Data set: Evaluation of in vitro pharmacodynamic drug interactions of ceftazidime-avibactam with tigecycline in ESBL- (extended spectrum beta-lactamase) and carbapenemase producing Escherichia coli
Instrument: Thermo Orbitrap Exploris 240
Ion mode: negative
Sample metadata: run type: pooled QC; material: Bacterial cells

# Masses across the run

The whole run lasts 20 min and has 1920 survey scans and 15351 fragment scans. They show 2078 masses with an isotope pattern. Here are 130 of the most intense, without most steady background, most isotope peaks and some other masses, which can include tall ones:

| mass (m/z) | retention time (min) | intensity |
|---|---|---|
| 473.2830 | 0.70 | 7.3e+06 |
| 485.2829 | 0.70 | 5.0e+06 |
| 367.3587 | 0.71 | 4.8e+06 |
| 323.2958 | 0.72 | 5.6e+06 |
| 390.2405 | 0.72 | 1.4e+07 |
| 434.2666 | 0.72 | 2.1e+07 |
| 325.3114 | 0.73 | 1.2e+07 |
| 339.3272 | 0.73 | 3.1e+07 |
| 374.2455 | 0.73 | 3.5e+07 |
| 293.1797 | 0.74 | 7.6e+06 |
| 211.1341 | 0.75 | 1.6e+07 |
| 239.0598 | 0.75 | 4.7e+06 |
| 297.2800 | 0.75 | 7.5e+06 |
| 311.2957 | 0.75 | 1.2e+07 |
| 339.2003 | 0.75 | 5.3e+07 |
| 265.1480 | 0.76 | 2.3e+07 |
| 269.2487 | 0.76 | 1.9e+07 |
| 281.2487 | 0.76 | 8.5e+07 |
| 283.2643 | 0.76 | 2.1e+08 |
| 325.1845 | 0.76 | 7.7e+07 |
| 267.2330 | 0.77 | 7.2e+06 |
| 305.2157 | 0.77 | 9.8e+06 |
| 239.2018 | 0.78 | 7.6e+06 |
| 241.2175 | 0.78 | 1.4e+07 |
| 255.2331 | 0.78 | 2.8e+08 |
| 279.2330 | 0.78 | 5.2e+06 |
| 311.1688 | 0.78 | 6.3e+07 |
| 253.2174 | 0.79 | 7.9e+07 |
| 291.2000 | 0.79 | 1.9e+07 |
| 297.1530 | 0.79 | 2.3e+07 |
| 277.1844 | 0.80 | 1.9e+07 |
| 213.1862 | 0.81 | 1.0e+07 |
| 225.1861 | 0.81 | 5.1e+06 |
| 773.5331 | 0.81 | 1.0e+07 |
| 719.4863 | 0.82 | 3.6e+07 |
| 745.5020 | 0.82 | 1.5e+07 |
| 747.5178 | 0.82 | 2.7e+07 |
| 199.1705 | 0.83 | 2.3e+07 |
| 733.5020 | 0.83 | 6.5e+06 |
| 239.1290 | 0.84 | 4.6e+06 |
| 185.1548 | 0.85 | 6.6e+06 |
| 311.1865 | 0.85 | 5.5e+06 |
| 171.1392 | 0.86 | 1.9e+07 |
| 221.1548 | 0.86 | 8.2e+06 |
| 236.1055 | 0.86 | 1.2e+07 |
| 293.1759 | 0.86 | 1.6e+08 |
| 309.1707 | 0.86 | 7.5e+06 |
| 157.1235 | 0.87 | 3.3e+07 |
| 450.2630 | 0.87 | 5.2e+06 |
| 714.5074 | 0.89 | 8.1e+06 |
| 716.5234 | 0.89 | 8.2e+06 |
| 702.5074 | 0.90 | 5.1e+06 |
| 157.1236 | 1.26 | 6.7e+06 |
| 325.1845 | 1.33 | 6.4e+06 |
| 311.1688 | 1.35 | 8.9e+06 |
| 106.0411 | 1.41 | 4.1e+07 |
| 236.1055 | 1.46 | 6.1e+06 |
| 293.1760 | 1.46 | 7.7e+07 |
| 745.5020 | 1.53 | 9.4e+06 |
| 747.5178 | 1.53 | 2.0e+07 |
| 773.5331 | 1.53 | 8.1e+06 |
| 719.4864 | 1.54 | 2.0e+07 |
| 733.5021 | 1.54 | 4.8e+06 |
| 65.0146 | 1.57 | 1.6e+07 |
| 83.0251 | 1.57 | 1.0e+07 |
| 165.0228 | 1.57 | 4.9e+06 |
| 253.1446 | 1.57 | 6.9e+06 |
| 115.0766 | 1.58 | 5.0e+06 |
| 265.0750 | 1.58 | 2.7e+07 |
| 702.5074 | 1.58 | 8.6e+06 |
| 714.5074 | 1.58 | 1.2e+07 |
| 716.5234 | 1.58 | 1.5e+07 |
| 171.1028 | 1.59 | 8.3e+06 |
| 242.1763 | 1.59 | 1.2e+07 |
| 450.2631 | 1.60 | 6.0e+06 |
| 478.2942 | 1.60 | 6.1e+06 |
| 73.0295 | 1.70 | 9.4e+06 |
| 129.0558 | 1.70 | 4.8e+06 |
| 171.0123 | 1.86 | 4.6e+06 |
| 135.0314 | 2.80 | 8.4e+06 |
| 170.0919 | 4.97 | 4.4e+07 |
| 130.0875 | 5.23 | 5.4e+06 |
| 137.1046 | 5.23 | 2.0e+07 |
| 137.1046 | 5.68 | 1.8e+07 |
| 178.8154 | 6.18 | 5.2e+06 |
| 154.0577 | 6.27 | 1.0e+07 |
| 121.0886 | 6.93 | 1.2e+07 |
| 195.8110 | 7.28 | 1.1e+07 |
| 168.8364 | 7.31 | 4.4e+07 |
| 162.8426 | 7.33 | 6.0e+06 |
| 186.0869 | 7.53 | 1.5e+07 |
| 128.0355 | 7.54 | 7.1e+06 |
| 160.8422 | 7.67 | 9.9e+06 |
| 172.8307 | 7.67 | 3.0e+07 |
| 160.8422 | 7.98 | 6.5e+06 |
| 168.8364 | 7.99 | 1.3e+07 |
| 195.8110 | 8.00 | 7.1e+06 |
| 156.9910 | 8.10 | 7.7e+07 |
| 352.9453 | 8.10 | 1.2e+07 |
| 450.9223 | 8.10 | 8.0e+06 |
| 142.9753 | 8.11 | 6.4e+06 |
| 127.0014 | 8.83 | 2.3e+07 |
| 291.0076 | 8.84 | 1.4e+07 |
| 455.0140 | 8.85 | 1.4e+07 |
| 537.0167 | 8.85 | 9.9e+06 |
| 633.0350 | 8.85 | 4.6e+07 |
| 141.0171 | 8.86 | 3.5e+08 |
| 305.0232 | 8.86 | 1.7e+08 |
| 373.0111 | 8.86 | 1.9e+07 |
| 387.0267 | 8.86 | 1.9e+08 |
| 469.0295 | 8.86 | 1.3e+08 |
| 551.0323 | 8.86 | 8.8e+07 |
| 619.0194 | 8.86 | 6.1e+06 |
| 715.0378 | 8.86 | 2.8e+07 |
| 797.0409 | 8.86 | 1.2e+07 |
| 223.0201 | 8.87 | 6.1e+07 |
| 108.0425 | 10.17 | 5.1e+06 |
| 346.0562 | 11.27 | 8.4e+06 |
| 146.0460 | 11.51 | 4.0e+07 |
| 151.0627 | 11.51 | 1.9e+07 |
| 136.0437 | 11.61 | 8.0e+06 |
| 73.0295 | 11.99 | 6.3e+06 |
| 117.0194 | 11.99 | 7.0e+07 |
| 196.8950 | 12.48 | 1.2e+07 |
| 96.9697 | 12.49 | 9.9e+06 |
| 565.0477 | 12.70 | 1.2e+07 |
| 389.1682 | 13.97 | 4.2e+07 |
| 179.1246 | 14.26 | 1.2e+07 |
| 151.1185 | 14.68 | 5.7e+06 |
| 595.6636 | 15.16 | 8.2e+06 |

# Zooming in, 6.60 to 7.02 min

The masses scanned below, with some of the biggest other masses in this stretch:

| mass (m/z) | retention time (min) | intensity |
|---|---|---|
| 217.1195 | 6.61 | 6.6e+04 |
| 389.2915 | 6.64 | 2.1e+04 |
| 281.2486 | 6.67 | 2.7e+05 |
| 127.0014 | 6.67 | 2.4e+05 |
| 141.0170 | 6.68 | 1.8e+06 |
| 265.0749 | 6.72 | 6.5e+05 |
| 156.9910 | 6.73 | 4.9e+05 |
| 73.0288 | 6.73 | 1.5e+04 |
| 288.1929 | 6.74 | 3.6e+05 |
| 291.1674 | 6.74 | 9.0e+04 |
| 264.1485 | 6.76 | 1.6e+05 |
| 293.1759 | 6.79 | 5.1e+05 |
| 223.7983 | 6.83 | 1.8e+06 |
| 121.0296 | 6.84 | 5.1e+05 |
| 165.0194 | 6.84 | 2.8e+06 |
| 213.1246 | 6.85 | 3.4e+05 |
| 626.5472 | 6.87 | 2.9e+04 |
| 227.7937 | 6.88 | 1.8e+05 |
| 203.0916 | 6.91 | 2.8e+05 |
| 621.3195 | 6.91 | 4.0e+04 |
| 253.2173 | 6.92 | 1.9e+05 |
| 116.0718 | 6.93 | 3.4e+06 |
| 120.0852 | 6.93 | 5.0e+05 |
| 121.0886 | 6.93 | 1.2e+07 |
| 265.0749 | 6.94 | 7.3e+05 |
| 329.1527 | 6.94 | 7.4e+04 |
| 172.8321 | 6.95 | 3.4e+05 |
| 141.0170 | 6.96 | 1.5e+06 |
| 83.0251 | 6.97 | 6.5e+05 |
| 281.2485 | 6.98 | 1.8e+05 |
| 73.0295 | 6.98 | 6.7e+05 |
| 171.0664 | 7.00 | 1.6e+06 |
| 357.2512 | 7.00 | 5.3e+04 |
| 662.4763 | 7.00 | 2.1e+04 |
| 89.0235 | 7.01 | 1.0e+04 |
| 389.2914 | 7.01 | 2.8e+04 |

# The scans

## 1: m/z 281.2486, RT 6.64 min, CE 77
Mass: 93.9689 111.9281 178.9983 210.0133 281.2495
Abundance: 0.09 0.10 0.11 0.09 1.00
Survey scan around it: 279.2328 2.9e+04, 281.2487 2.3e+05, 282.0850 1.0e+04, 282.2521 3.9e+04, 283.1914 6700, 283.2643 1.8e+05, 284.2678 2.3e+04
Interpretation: The ion is C18H33O2-.

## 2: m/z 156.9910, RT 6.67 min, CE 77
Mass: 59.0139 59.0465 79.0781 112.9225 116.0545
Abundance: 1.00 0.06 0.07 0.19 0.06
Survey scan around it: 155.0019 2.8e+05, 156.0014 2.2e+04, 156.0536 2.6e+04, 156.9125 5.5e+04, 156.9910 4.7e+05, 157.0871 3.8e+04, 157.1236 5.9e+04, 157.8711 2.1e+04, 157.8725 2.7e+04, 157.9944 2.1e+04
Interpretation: Precursor loses H3PO4 to 59.0139.

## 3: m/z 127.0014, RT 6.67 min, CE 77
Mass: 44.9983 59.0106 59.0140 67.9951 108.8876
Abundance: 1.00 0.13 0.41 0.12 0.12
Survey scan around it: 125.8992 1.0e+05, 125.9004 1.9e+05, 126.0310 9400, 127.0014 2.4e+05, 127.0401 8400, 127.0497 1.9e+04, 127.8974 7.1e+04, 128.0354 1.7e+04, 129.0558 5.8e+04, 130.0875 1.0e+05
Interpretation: Likely salt cluster ion: C3H4O4Na-. (p = 0.96)

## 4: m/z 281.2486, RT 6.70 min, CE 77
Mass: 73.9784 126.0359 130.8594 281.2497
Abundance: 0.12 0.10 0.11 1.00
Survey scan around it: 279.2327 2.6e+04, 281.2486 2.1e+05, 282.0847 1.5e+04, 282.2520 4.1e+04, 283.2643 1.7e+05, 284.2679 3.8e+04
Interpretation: The ion is C18H33O2-.

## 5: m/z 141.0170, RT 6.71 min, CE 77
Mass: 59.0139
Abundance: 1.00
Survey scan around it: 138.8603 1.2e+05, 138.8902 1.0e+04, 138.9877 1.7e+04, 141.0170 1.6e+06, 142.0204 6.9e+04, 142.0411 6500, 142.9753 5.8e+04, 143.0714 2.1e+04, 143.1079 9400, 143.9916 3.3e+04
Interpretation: Tentative composition C4H6NaO4-. Another ion of the same compound would help confirm this. (p = 0.80).
Peak assignments: 59.0139: C2H3O2-

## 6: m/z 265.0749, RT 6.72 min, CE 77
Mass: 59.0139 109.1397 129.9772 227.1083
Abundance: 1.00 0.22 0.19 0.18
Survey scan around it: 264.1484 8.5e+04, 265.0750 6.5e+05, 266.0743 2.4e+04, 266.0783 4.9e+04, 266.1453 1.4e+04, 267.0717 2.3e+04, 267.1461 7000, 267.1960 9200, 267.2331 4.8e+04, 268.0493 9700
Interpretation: Ion C10H17O6S-, likely [M-H]- of C10H18O6S; structure open. A better scan would help confirm this. (p = 0.73).
Peak assignments: 59.0139: C2H3O2-

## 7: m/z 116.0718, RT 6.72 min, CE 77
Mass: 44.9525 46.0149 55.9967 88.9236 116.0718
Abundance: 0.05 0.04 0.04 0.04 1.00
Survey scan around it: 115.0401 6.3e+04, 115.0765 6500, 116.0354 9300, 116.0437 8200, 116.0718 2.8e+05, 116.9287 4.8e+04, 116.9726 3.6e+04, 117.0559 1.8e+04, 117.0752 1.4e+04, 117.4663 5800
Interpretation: The ion is C5H10NO2-.

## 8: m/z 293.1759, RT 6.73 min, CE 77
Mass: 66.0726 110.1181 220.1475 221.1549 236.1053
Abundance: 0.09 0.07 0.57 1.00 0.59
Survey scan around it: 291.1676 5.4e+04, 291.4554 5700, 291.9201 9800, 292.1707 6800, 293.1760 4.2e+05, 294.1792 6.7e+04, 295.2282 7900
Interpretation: Candidate ion formulas, none certain: C17H25O4- 0.90.

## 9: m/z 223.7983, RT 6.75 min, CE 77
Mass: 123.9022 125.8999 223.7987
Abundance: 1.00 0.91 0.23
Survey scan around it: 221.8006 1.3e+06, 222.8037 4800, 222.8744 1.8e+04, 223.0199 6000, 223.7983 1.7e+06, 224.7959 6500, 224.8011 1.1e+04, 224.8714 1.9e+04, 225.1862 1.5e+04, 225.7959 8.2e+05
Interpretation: Reads as inorganic or metal-containing ion. A better scan would help confirm this. (p = 0.78)

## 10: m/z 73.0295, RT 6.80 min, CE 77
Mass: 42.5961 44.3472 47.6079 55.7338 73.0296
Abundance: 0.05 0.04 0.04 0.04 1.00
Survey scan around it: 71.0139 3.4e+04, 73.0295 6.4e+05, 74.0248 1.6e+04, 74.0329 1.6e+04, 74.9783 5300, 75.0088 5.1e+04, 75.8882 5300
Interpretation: The ion is C3H5O2-. A better scan would help confirm this.

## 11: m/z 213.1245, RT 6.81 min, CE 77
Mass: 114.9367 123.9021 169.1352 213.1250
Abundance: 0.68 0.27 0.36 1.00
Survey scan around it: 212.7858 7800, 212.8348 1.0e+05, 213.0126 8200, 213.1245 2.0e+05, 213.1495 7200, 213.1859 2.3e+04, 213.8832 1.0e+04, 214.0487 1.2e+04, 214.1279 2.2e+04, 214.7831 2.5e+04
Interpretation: Tentative composition C10H17N2O3-. A better scan would help confirm this.

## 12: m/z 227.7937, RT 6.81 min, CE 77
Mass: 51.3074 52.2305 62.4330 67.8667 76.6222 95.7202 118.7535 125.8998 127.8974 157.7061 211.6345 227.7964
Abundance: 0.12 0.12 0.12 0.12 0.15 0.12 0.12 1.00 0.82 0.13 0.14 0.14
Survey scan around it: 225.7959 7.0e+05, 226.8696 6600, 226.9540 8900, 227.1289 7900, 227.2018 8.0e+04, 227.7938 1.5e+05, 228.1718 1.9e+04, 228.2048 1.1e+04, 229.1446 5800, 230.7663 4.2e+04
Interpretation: Reads as inorganic or metal-containing ion. A better scan would help confirm this. (p = 0.78)

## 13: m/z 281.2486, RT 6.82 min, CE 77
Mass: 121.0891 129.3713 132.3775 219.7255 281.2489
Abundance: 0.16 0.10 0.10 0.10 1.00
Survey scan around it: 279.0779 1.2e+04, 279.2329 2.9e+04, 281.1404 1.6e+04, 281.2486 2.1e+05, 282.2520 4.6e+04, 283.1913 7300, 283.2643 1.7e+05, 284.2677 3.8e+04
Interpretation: The ion is C18H33O2-. A better scan would help confirm this.

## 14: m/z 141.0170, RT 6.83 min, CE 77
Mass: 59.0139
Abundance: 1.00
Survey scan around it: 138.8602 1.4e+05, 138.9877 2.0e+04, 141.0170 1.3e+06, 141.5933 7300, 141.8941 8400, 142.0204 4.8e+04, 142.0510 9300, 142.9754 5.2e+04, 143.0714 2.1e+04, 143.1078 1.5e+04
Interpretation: Tentative composition C4H6NaO4-. Another ion of the same compound would help confirm this. (p = 0.84).
Peak assignments: 59.0139: C2H3O2-

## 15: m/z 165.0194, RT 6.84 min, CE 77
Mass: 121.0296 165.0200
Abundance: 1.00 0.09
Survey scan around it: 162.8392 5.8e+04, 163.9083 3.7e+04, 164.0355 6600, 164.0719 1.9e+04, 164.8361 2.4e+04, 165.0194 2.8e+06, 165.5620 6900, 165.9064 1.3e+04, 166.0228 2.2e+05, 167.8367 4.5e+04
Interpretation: Ion C8H5O4-, likely [M-H]- of C8H6O4; structure open. (p = 0.95).
Peak assignments: 165.0200: precursor; 121.0296: C7H5O2-

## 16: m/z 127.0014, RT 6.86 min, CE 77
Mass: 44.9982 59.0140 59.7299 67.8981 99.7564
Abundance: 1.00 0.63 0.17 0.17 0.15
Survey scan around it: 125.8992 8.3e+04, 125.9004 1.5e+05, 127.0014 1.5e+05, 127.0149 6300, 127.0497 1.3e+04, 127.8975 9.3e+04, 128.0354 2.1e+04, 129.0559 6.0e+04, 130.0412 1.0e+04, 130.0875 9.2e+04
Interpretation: Likely salt cluster ion: C3H4O4Na-. A better scan would help confirm this. (p = 0.95)

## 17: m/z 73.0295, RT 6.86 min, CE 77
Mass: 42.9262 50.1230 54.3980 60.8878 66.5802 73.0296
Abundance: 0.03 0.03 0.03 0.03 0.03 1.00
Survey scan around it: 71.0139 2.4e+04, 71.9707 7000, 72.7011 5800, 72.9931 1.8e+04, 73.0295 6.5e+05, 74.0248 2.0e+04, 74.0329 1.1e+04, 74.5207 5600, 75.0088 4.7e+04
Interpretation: The ion is C3H5O2-. A better scan would help confirm this.

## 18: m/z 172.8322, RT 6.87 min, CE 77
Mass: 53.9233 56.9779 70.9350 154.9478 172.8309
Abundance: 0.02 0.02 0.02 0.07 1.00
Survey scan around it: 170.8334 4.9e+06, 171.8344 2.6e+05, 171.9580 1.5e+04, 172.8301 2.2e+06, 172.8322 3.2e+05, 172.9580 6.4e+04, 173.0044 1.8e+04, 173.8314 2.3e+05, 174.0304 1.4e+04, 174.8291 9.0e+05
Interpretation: Reads as inorganic or metal-containing ion. (p = 0.65)

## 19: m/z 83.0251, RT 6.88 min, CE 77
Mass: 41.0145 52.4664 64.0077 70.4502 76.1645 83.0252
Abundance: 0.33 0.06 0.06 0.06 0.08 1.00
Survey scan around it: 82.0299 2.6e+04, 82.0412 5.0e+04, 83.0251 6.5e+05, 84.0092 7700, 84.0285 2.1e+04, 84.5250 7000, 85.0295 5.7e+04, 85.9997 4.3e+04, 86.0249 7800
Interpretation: The ion is C3H3N2O-. (p = 1.00).
Peak assignments: 83.0252: precursor; 64.0077: C3N2-•

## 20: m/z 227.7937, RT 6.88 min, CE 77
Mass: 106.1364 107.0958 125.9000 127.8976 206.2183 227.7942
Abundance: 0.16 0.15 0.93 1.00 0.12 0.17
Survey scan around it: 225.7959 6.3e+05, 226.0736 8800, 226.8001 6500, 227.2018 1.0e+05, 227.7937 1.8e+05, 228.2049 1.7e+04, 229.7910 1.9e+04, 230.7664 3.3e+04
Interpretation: Reads as inorganic or metal-containing ion. (p = 0.65)

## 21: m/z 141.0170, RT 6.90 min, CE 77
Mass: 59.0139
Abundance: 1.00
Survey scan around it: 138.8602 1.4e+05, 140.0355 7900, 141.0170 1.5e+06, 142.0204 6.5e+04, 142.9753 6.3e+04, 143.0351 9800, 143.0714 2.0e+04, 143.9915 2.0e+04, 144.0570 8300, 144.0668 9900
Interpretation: Tentative composition C4H6NaO4-. Another ion of the same compound would help confirm this. (p = 0.88).
Peak assignments: 59.0139: C2H3O2-

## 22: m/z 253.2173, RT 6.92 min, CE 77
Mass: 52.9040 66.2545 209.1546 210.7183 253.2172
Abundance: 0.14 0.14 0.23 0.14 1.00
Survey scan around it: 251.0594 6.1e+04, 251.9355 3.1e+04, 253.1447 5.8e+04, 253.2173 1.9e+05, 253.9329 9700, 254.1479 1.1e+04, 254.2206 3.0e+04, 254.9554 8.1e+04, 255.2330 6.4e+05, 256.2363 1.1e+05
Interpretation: The ion is C16H29O2-. A better scan would help confirm this.

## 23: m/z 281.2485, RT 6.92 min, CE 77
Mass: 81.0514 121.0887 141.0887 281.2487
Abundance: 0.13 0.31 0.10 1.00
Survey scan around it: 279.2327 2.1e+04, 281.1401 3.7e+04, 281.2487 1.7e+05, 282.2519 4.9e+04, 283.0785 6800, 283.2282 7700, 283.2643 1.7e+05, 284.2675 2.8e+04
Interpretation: Ion C18H33O2-, likely [M-H]- of C18H34O2; structure open.

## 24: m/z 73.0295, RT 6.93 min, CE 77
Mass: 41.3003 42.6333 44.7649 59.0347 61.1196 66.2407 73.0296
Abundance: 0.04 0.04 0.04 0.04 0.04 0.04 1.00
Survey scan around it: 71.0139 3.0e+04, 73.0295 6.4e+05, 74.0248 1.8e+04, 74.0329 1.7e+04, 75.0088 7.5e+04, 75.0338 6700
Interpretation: The ion is C3H5O2-. A better scan would help confirm this.

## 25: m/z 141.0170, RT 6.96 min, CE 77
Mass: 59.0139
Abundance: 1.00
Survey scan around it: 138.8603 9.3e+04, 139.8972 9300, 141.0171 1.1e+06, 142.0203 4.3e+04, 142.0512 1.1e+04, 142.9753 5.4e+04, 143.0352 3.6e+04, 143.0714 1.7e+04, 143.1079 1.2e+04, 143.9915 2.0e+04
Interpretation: Tentative composition C4H6NaO4-. Another ion of the same compound would help confirm this. (p = 0.86).
Peak assignments: 59.0139: C2H3O2-

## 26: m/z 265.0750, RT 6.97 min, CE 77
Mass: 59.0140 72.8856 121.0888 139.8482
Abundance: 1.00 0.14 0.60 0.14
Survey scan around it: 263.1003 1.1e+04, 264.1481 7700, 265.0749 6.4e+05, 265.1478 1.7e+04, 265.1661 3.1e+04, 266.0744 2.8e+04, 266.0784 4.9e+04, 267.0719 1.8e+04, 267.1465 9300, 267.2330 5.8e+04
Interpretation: Ion C10H17O6S-, likely [M-H]- of C10H18O6S; structure open. A better scan would help confirm this. (p = 0.80).
Peak assignments: 59.0140: C2H3O2-

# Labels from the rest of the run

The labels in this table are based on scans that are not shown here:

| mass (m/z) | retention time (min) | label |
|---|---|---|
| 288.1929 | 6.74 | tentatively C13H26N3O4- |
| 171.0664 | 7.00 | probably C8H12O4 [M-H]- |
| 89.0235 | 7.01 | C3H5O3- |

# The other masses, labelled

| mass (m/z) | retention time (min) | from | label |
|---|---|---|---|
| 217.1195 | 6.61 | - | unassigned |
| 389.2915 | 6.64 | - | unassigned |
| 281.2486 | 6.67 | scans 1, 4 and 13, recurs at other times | probably C18H33O2- (perhaps background, or a peak's tail) |
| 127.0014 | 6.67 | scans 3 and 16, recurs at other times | probably a salt cluster ion (perhaps background, or a peak's tail) |
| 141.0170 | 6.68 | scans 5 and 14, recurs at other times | tentatively C4H6NaO4- (perhaps background, or a peak's tail) |
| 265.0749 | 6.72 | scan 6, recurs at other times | probably C10H18O6S [M-H]- (perhaps background, or a peak's tail) |
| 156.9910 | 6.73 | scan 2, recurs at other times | unassigned (perhaps background, or a peak's tail) |
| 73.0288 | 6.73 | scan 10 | probably C3H5O2- |
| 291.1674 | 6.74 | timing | probably [M+NO3]- of the molecule that gives 288.1929 (tentatively C11H23N3O2) |
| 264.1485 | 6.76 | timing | probably [M+Cl]- of the molecule that gives 288.1929 (tentatively C11H23N3O2) |
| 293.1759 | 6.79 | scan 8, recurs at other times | unassigned (perhaps background, or a peak's tail) |
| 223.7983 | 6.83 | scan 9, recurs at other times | probably an inorganic or metal-containing ion (perhaps background, or a peak's tail) |
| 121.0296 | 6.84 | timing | probably an in-source fragment of the molecule that gives 165.0194 (C8H6O4) |
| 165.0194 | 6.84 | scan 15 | probably C8H6O4 [M-H]- |
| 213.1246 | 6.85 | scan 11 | tentatively C10H17N2O3- |
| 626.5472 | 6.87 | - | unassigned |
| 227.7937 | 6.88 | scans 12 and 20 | probably an inorganic or metal-containing ion |
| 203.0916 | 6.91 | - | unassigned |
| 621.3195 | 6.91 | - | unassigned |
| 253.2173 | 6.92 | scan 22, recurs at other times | probably C16H29O2- (perhaps background, or a peak's tail) |
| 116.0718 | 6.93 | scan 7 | probably C5H10NO2- |
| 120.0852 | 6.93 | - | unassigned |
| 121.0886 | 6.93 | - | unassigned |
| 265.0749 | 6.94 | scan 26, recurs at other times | probably C10H18O6S [M-H]- (perhaps background, or a peak's tail) |
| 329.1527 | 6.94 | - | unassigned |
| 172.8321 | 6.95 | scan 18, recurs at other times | probably an inorganic or metal-containing ion (perhaps background, or a peak's tail) |
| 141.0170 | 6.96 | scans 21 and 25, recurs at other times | tentatively C4H6NaO4- (perhaps background, or a peak's tail) |
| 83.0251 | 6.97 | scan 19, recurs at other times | C3H3N2O- (perhaps background, or a peak's tail) |
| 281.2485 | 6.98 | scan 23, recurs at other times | probably C18H34O2 [M-H]- (perhaps background, or a peak's tail) |
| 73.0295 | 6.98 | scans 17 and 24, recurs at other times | probably C3H5O2- (perhaps background, or a peak's tail) |
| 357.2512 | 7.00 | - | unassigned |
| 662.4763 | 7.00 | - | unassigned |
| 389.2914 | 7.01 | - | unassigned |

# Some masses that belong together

- At 6.74 min, 3 masses probably come from one molecule, C11H23N3O2: 288.1929 [M+CH3COO]-, 264.1485 [M+Cl]- and 291.1674 [M+NO3]-.
- At 6.84 min, 2 masses probably come from one molecule, C8H6O4: 165.0194 [M-H]- and 121.0296 fragment.